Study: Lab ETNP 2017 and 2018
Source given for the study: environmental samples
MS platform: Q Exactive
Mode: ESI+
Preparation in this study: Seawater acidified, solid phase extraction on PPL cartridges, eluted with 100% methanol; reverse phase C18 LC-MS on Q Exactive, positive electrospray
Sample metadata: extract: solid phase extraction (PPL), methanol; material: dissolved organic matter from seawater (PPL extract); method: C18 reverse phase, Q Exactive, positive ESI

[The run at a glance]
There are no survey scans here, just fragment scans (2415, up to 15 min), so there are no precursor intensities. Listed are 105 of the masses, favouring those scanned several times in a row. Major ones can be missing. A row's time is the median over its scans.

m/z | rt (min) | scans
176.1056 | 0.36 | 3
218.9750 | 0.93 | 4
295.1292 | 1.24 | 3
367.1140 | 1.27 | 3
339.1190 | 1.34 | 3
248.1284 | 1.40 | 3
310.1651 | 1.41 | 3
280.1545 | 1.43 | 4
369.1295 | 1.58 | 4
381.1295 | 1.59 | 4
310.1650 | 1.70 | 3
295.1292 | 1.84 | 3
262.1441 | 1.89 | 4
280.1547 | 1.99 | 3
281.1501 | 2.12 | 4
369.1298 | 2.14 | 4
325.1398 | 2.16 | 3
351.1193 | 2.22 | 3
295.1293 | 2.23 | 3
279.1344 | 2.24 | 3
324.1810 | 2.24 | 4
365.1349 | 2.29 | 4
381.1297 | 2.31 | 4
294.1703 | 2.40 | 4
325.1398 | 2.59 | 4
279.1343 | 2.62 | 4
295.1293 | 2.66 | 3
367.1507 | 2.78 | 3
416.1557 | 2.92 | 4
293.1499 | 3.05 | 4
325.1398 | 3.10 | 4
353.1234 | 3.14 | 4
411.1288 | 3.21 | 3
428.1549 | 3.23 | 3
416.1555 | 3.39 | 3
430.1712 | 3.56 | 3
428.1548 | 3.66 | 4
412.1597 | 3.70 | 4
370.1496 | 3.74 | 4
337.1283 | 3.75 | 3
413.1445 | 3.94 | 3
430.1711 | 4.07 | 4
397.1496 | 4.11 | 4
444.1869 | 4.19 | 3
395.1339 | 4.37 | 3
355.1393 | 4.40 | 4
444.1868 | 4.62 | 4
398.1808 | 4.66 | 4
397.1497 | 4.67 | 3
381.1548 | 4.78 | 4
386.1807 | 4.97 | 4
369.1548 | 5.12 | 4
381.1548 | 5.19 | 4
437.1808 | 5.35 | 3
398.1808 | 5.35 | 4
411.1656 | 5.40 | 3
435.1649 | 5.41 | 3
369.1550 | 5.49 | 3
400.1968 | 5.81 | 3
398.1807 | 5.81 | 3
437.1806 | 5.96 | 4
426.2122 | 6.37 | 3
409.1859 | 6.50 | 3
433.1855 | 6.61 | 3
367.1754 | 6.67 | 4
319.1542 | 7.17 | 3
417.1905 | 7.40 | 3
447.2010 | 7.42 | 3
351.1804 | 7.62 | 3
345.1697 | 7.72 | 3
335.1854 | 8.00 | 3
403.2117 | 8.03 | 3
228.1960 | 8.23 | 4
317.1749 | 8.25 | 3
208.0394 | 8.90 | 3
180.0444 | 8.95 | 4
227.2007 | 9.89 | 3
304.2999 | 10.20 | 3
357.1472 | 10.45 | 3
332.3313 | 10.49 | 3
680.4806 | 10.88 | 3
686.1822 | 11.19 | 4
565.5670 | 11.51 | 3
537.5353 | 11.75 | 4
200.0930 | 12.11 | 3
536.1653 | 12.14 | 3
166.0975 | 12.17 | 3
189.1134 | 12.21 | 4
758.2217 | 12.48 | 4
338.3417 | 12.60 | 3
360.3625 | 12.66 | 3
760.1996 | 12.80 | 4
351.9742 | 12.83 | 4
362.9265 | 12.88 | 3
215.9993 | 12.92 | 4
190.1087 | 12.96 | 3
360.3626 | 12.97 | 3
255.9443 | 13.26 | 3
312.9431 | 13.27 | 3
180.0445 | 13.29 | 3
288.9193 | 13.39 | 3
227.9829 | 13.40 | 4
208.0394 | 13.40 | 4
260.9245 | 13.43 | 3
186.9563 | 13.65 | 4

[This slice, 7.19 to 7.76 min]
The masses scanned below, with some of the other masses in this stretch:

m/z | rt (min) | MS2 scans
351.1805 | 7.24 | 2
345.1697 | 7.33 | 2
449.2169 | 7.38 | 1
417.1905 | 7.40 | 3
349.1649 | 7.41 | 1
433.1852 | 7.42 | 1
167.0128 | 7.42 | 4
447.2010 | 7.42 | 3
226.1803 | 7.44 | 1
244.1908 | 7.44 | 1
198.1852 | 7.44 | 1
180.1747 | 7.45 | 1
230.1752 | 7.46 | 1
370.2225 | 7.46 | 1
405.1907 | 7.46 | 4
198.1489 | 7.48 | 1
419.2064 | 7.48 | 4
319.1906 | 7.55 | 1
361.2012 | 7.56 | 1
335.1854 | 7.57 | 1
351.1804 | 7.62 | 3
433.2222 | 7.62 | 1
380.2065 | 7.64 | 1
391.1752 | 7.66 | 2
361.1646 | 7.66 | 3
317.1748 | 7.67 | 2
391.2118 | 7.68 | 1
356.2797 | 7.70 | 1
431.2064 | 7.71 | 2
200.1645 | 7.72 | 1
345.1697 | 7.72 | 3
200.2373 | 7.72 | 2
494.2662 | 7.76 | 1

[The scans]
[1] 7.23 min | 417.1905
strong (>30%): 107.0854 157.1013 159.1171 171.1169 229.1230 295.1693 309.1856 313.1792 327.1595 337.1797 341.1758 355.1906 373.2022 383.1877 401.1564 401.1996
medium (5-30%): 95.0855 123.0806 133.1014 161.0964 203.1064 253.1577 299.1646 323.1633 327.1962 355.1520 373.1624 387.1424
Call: Best ion formula, uncertain: C23H29O7+. Estimated probability 0.54.
Assigned peaks:
  95.0855: C7H11+
  107.0854: C8H11+
  123.0806: C8H11O+
  133.1014: C10H13+
  157.1013: C12H13+
  159.1171: C12H15+
  161.0964: C11H13O+
  171.1169: C13H15+
  203.1064: C13H15O2+
  229.1230: C15H17O2+
  295.1693: C20H23O2+
  299.1646: C19H23O3+
  309.1856: C21H25O2+
  313.1792: C20H25O3+
  327.1595: C20H23O4+ (loss of C3H6O3)
  327.1962: C21H27O3+ (loss of C2H2O4)
  337.1797: C22H25O3+ (loss of CH4O4)
  341.1758: C21H25O4+ (loss of C2H4O3)
  355.1906: C22H27O4+ (loss of CH2O3)
  373.2022: C22H29O5+ (loss of CO2)

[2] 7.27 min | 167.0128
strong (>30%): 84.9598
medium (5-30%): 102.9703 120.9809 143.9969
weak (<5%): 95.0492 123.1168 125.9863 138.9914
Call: Likely inorganic or metal-containing ion. Estimated probability 0.80.

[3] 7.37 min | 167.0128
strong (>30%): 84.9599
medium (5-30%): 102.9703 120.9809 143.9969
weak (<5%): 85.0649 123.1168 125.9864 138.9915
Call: Likely inorganic or metal-containing ion. Estimated probability 0.80.

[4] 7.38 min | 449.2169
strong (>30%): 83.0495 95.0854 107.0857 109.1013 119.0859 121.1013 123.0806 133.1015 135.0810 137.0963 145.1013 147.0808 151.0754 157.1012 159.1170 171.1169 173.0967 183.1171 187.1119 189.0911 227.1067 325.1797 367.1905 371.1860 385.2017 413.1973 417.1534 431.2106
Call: Ion C24H33O8+, likely [M+H]+ of C24H32O8; structure open. Estimated probability 0.85.
Assigned peaks:
  83.0495: C5H7O+
  95.0854: C7H11+
  107.0857: C8H11+
  109.1013: C8H13+
  119.0859: C9H11+
  121.1013: C9H13+
  123.0806: C8H11O+
  133.1015: C10H13+
  135.0810: C9H11O+
  137.0963: C9H13O+
  145.1013: C11H13+
  147.0808: C10H11O+
  151.0754: C9H11O2+
  157.1012: C12H13+
  159.1170: C12H15+
  171.1169: C13H15+
  173.0967: C12H13O+
  183.1171: C14H15+
  187.1119: C13H15O+
  189.0911: C12H13O2+
  227.1067: C15H15O2+
  325.1797: C21H25O3+
  367.1905: C23H27O4+
  371.1860: C22H27O5+ (loss of C2H6O3)
  385.2017: C23H29O5+ (loss of CH2O2 + H2O)
  413.1973: C24H29O6+ (loss of 2 H2O)

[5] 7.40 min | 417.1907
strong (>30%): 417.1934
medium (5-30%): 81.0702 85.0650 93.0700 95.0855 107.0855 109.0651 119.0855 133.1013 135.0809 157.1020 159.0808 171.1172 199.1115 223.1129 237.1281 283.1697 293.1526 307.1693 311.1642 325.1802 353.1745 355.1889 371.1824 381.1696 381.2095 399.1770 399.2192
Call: Best ion formula, uncertain: C23H29O7+. A better scan would help confirm this. Estimated probability 0.88.
Assigned peaks:
  81.0702: C6H9+
  85.0650: C5H9O+
  93.0700: C7H9+
  95.0855: C7H11+
  107.0855: C8H11+
  109.0651: C7H9O+
  119.0855: C9H11+
  133.1013: C10H13+
  135.0809: C9H11O+
  157.1020: C12H13+
  159.0808: C11H11O+
  171.1172: C13H15+
  199.1115: C14H15O+
  223.1129: C16H15O+
  237.1281: C17H17O+
  283.1697: C19H23O2+
  307.1693: C21H23O2+
  311.1642: C20H23O3+
  325.1802: C21H25O3+ (loss of C2H4O4)
  353.1745: C22H25O4+ (loss of CH2O2 + H2O)
  381.1696: C23H25O5+ (loss of 2 H2O)
  417.1934: precursor

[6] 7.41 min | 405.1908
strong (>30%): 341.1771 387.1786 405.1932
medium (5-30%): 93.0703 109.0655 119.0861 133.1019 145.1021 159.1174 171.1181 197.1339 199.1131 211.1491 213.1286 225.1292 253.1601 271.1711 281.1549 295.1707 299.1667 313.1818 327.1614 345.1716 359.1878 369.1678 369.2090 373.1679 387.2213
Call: Ion formula C22H29O7+; adduct and structure open. A better scan would help confirm this.

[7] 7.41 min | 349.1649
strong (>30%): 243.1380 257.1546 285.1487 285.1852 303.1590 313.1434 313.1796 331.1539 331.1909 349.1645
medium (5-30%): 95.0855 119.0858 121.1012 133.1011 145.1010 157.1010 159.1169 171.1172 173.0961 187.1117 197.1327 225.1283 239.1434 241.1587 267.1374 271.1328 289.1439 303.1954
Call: Ion C19H25O6+, likely [M+H]+ of C19H24O6; structure open. Estimated probability 0.87.
Assigned peaks:
  95.0855: C7H11+
  119.0858: C9H11+
  121.1012: C9H13+
  133.1011: C10H13+
  145.1010: C11H13+
  157.1010: C12H13+
  159.1169: C12H15+
  171.1172: C13H15+
  173.0961: C12H13O+
  187.1117: C13H15O+
  197.1327: C15H17+
  225.1283: C16H17O+
  239.1434: C17H19O+
  241.1587: C17H21O+
  243.1380: C16H19O2+
  257.1546: C17H21O2+ (loss of C2H4O4)
  267.1374: C18H19O2+
  271.1328: C17H19O3+ (loss of C2H6O3)
  285.1487: C18H21O3+ (loss of CH2O2 + H2O)
  289.1439: C17H21O4+ (loss of C2H4O2)
  303.1590: C18H23O4+ (loss of CH2O2)
  313.1434: C19H21O4+ (loss of 2 H2O)
  331.1539: C19H23O5+ (loss of H2O)
  349.1645: precursor

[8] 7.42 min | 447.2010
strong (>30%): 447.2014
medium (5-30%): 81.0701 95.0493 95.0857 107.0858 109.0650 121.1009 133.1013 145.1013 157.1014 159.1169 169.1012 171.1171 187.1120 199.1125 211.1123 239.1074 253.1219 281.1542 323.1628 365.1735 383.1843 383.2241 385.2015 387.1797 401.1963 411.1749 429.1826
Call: Best ion formula, uncertain: C24H31O8+. Estimated probability 0.83.
Assigned peaks:
  81.0701: C6H9+
  95.0493: C6H7O+
  95.0857: C7H11+
  107.0858: C8H11+
  109.0650: C7H9O+
  121.1009: C9H13+
  133.1013: C10H13+
  145.1013: C11H13+
  157.1014: C12H13+
  159.1169: C12H15+
  169.1012: C13H13+
  171.1171: C13H15+
  187.1120: C13H15O+
  199.1125: C14H15O+
  211.1123: C15H15O+
  239.1074: C16H15O2+
  253.1219: C17H17O2+
  281.1542: C19H21O2+
  385.2015: C23H29O5+ (loss of CH2O3)
  387.1797: C22H27O6+ (loss of C2H4O2)
  401.1963: C23H29O6+ (loss of CH2O2)
  447.2014: precursor

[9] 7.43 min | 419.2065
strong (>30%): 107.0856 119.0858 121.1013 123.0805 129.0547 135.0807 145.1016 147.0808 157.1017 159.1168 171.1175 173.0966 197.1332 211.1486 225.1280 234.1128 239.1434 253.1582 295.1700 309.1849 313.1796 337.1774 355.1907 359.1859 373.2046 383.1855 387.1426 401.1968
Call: Ion C23H31O7+, likely [M+H]+ of C23H30O7; structure open. Estimated probability 0.71.
Assigned peaks:
  107.0856: C8H11+
  119.0858: C9H11+
  121.1013: C9H13+
  123.0805: C8H11O+
  129.0547: C6H9O3+
  135.0807: C9H11O+
  145.1016: C11H13+
  147.0808: C10H11O+
  157.1017: C12H13+
  159.1168: C12H15+
  171.1175: C13H15+
  173.0966: C12H13O+
  197.1332: C15H17+
  211.1486: C16H19+
  225.1280: C16H17O+
  239.1434: C17H19O+
  253.1582: C18H21O+
  295.1700: C20H23O2+
  309.1849: C21H25O2+
  313.1796: C20H25O3+
  355.1907: C22H27O4+ (loss of CH2O2 + H2O)
  359.1859: C21H27O5+ (loss of C2H4O2)
  383.1855: C23H27O5+ (loss of 2 H2O)
  401.1968: C23H29O6+ (loss of H2O)

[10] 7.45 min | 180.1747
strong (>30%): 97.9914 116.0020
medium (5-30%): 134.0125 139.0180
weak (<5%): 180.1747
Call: Ion formula C12H22N+; adduct and structure open. A better scan would help confirm this. Much of the strong signal is not assigned to this ion.

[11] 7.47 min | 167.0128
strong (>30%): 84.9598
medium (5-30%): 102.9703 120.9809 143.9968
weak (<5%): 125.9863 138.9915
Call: Likely inorganic or metal-containing ion. Estimated probability 0.80.

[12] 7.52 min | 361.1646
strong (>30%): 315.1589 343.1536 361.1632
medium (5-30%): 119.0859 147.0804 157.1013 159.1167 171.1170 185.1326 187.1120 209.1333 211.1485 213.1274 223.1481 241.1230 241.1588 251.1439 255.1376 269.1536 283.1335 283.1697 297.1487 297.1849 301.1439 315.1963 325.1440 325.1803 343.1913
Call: Ion C20H25O6+, likely [M+H]+ of C20H24O6; structure open. Estimated probability 0.87.
Assigned peaks:
  119.0859: C9H11+
  147.0804: C10H11O+
  157.1013: C12H13+
  159.1167: C12H15+
  171.1170: C13H15+
  185.1326: C14H17+
  187.1120: C13H15O+
  209.1333: C16H17+
  211.1485: C16H19+
  213.1274: C15H17O+
  223.1481: C17H19+
  241.1230: C16H17O2+
  241.1588: C17H21O+
  251.1439: C18H19O+
  255.1376: C17H19O2+
  269.1536: C18H21O2+ (loss of C2H4O4)
  283.1335: C18H19O3+ (loss of C2H6O3)
  283.1697: C19H23O2+ (loss of CH2O4)
  297.1487: C19H21O3+ (loss of CH2O2 + H2O)
  301.1439: C18H21O4+ (loss of C2H4O2)
  315.1589: C19H23O4+ (loss of CH2O2)
  325.1440: C20H21O4+ (loss of 2 H2O)
  343.1536: C20H23O5+ (loss of H2O)
  361.1632: precursor

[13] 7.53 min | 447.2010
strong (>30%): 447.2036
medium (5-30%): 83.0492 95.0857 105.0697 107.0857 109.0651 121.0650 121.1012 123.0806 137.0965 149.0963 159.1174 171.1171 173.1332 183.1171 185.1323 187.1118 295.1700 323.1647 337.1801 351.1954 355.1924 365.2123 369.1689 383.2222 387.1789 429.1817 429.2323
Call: Best ion formula, uncertain: C24H31O8+. Estimated probability 0.80.
Assigned peaks:
  83.0492: C5H7O+
  95.0857: C7H11+
  105.0697: C8H9+
  107.0857: C8H11+
  109.0651: C7H9O+
  121.0650: C8H9O+
  121.1012: C9H13+
  123.0806: C8H11O+
  137.0965: C9H13O+
  149.0963: C10H13O+
  159.1174: C12H15+
  171.1171: C13H15+
  173.1332: C13H17+
  183.1171: C14H15+
  185.1323: C14H17+
  187.1118: C13H15O+
  295.1700: C20H23O2+
  323.1647: C21H23O3+
  337.1801: C22H25O3+
  351.1954: C23H27O3+ (loss of CH4O5)
  369.1689: C22H25O5+ (loss of C2H6O3)
  447.2036: precursor

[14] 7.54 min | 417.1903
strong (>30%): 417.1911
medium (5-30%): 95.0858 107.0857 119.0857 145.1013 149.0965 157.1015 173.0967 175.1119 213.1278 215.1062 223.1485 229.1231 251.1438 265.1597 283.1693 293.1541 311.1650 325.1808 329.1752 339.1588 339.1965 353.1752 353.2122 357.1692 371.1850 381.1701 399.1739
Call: Best ion formula, uncertain: C23H29O7+. Estimated probability 0.90.
Assigned peaks:
  95.0858: C7H11+
  107.0857: C8H11+
  119.0857: C9H11+
  145.1013: C11H13+
  149.0965: C10H13O+
  157.1015: C12H13+
  173.0967: C12H13O+
  175.1119: C12H15O+
  213.1278: C15H17O+
  215.1062: C14H15O2+
  223.1485: C17H19+
  229.1231: C15H17O2+
  251.1438: C18H19O+
  265.1597: C19H21O+
  283.1693: C19H23O2+
  293.1541: C20H21O2+
  311.1650: C20H23O3+
  325.1808: C21H25O3+ (loss of C2H4O4)
  329.1752: C20H25O4+ (loss of C3H4O3)
  339.1588: C21H23O4+ (loss of C2H6O3)
  339.1965: C22H27O3+ (loss of CH2O4)
  353.1752: C22H25O4+ (loss of CH2O2 + H2O)
  357.1692: C21H25O5+ (loss of C2H4O2)
  371.1850: C22H27O5+ (loss of CH2O2)
  381.1701: C23H25O5+ (loss of 2 H2O)
  417.1911: precursor

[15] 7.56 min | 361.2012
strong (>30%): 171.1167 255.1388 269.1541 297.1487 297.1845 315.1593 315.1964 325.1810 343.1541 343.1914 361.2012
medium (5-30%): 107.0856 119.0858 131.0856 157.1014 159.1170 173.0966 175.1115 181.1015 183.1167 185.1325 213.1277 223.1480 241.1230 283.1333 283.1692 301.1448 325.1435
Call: Ion formula C21H29O5+; adduct and structure open. Estimated probability 1.00.
Assigned peaks:
  107.0856: C8H11+
  119.0858: C9H11+
  131.0856: C10H11+
  157.1014: C12H13+
  159.1170: C12H15+
  171.1167: C13H15+
  173.0966: C12H13O+
  175.1115: C12H15O+
  181.1015: C14H13+
  183.1167: C14H15+
  185.1325: C14H17+
  213.1277: C15H17O+
  223.1480: C17H19+
  241.1230: C16H17O2+
  255.1388: C17H19O2+
  269.1541: C18H21O2+ (loss of C3H8O3)
  283.1333: C18H19O3+
  283.1692: C19H23O2+ (loss of C2H6O3)
  297.1487: C19H21O3+
  297.1845: C20H25O2+ (loss of CH2O2 + H2O)
  301.1448: C18H21O4+ (loss of C3H8O)
  315.1593: C19H23O4+ (loss of C2H6O)
  315.1964: C20H27O3+ (loss of CH2O2)
  325.1810: C21H25O3+ (loss of 2 H2O)
  343.1914: C21H27O4+ (loss of H2O)
  361.2012: precursor

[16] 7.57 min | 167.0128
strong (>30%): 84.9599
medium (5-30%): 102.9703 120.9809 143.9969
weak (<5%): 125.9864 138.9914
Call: Likely inorganic or metal-containing ion. Estimated probability 0.80.

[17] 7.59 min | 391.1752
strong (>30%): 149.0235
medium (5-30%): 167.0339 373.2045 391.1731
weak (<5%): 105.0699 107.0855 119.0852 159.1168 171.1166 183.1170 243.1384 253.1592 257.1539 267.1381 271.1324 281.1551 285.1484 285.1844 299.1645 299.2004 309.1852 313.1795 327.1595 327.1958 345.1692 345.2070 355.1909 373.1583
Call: Ion C21H27O7+, likely [M+H]+ of C21H26O7; structure open. Estimated probability 0.81.
Assigned peaks:
  149.0235: C8H5O3+
  167.0339: C8H7O4+
  391.1731: precursor

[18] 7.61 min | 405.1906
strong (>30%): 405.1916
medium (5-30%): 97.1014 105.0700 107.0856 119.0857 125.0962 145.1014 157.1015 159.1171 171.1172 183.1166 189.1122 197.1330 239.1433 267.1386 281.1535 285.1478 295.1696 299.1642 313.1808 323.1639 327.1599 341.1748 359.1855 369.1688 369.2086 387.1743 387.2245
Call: Ion C22H29O7+, likely [M+H]+ of C22H28O7; structure open. Estimated probability 0.85.
Assigned peaks:
  97.1014: C7H13+
  105.0700: C8H9+
  107.0856: C8H11+
  119.0857: C9H11+
  125.0962: C8H13O+
  145.1014: C11H13+
  157.1015: C12H13+
  159.1171: C12H15+
  171.1172: C13H15+
  183.1166: C14H15+
  189.1122: C9H17O4+
  197.1330: C15H17+
  239.1433: C17H19O+
  267.1386: C18H19O2+
  281.1535: C19H21O2+
  295.1696: C20H23O2+
  299.1642: C19H23O3+
  313.1808: C20H25O3+ (loss of C2H4O4)
  323.1639: C21H23O3+
  327.1599: C20H23O4+ (loss of C2H6O3)
  341.1748: C21H25O4+ (loss of CH2O2 + H2O)
  359.1855: C21H27O5+ (loss of CH2O2)
  369.1688: C22H25O5+ (loss of 2 H2O)
  405.1916: precursor

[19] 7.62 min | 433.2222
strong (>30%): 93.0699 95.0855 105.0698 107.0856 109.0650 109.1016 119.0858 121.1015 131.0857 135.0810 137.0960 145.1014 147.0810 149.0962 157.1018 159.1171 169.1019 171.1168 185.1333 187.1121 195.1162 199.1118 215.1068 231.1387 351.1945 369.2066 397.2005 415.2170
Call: Ion C24H33O7+, likely [M+H]+ of C24H32O7; structure open. Estimated probability 0.83.
Assigned peaks:
  93.0699: C7H9+
  95.0855: C7H11+
  105.0698: C8H9+
  107.0856: C8H11+
  109.0650: C7H9O+
  109.1016: C8H13+
  119.0858: C9H11+
  121.1015: C9H13+
  131.0857: C10H11+
  135.0810: C9H11O+
  137.0960: C9H13O+
  145.1014: C11H13+
  147.0810: C10H11O+
  149.0962: C10H13O+
  157.1018: C12H13+
  159.1171: C12H15+
  169.1019: C13H13+
  171.1168: C13H15+
  185.1333: C14H17+
  187.1121: C13H15O+
  195.1162: C15H15+
  199.1118: C14H15O+
  215.1068: C14H15O2+
  231.1387: C15H19O2+
  369.2066: C23H29O4+ (loss of CH2O2 + H2O)
  397.2005: C24H29O5+ (loss of 2 H2O)

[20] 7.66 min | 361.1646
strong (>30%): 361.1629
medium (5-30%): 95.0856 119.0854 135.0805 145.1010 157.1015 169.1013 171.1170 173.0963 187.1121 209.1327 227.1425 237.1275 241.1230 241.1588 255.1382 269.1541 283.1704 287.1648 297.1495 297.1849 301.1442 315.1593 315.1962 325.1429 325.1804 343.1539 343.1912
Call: Ion C20H25O6+, likely [M+H]+ of C20H24O6; structure open. Estimated probability 0.85.
Assigned peaks:
  95.0856: C7H11+
  119.0854: C9H11+
  135.0805: C9H11O+
  145.1010: C11H13+
  157.1015: C12H13+
  169.1013: C13H13+
  171.1170: C13H15+
  173.0963: C12H13O+
  187.1121: C13H15O+
  209.1327: C16H17+
  227.1425: C16H19O+
  237.1275: C17H17O+
  241.1230: C16H17O2+
  241.1588: C17H21O+
  255.1382: C17H19O2+
  269.1541: C18H21O2+ (loss of C2H4O4)
  283.1704: C19H23O2+ (loss of CH2O4)
  287.1648: C18H23O3+ (loss of C2H2O3)
  297.1495: C19H21O3+ (loss of CH2O2 + H2O)
  301.1442: C18H21O4+ (loss of C2H4O2)
  315.1593: C19H23O4+ (loss of CH2O2)
  325.1429: C20H21O4+ (loss of 2 H2O)
  343.1539: C20H23O5+ (loss of H2O)
  361.1629: precursor

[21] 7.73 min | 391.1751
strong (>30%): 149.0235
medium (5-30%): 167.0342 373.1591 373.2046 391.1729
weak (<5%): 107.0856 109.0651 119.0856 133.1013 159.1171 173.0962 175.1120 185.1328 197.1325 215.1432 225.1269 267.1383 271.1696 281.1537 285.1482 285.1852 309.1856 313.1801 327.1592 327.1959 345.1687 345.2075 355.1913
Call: Ion C21H27O7+, likely [M+H]+ of C21H26O7; structure open. Estimated probability 0.81.
Assigned peaks:
  149.0235: C8H5O3+
  167.0342: C8H7O4+
  391.1729: precursor

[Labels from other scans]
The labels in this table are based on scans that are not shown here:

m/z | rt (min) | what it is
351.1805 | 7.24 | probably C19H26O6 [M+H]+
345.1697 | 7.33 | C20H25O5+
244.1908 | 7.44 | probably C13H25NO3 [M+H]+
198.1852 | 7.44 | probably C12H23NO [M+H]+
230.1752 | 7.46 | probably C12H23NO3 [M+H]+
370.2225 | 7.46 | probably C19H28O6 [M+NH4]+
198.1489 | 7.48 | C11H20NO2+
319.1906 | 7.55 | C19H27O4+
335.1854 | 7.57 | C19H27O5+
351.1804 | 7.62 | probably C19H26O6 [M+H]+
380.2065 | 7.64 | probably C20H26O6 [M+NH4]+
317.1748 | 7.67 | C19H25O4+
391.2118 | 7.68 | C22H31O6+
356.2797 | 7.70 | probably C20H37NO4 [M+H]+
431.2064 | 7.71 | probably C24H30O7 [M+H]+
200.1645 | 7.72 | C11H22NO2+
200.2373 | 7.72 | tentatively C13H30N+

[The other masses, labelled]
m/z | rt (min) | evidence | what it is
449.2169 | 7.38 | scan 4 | probably C24H32O8 [M+H]+
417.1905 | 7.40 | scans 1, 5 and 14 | tentatively C23H29O7+
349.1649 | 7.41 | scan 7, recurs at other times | probably C19H24O6 [M+H]+ (perhaps background, or a peak's tail)
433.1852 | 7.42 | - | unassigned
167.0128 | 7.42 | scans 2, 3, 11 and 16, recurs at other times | probably an inorganic or metal-containing ion (perhaps background, or a peak's tail)
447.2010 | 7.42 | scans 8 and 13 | tentatively C24H31O8+
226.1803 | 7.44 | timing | probably [M+H-H2O]+ of the molecule that gives 244.1908 (C13H25NO3)
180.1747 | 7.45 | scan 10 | probably C12H22N+ (the spectrum may be mixed)
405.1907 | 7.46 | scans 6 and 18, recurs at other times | probably C22H28O7 [M+H]+ (perhaps background, or a peak's tail)
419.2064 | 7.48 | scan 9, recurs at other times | probably C23H30O7 [M+H]+ (perhaps background, or a peak's tail)
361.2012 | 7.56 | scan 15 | C21H29O5+
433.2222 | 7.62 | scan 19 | probably C24H32O7 [M+H]+
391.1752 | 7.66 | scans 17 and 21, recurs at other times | probably C21H26O7 [M+H]+ (perhaps background, or a peak's tail)
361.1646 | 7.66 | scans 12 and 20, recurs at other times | probably C20H24O6 [M+H]+ (perhaps background, or a peak's tail)
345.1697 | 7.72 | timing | probably [M+H-H2O]+ of the molecule that gives 380.2065 (C20H26O6)
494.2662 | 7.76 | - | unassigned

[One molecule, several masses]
- At 7.44 min, 2 masses probably come from one molecule, C13H25NO3: 244.1908 [M+H]+ and 226.1803 [M+H-H2O]+.
- At 7.64 min, 2 masses probably come from one molecule, C20H26O6: 380.2065 [M+NH4]+ and 345.1697 [M+H-H2O]+.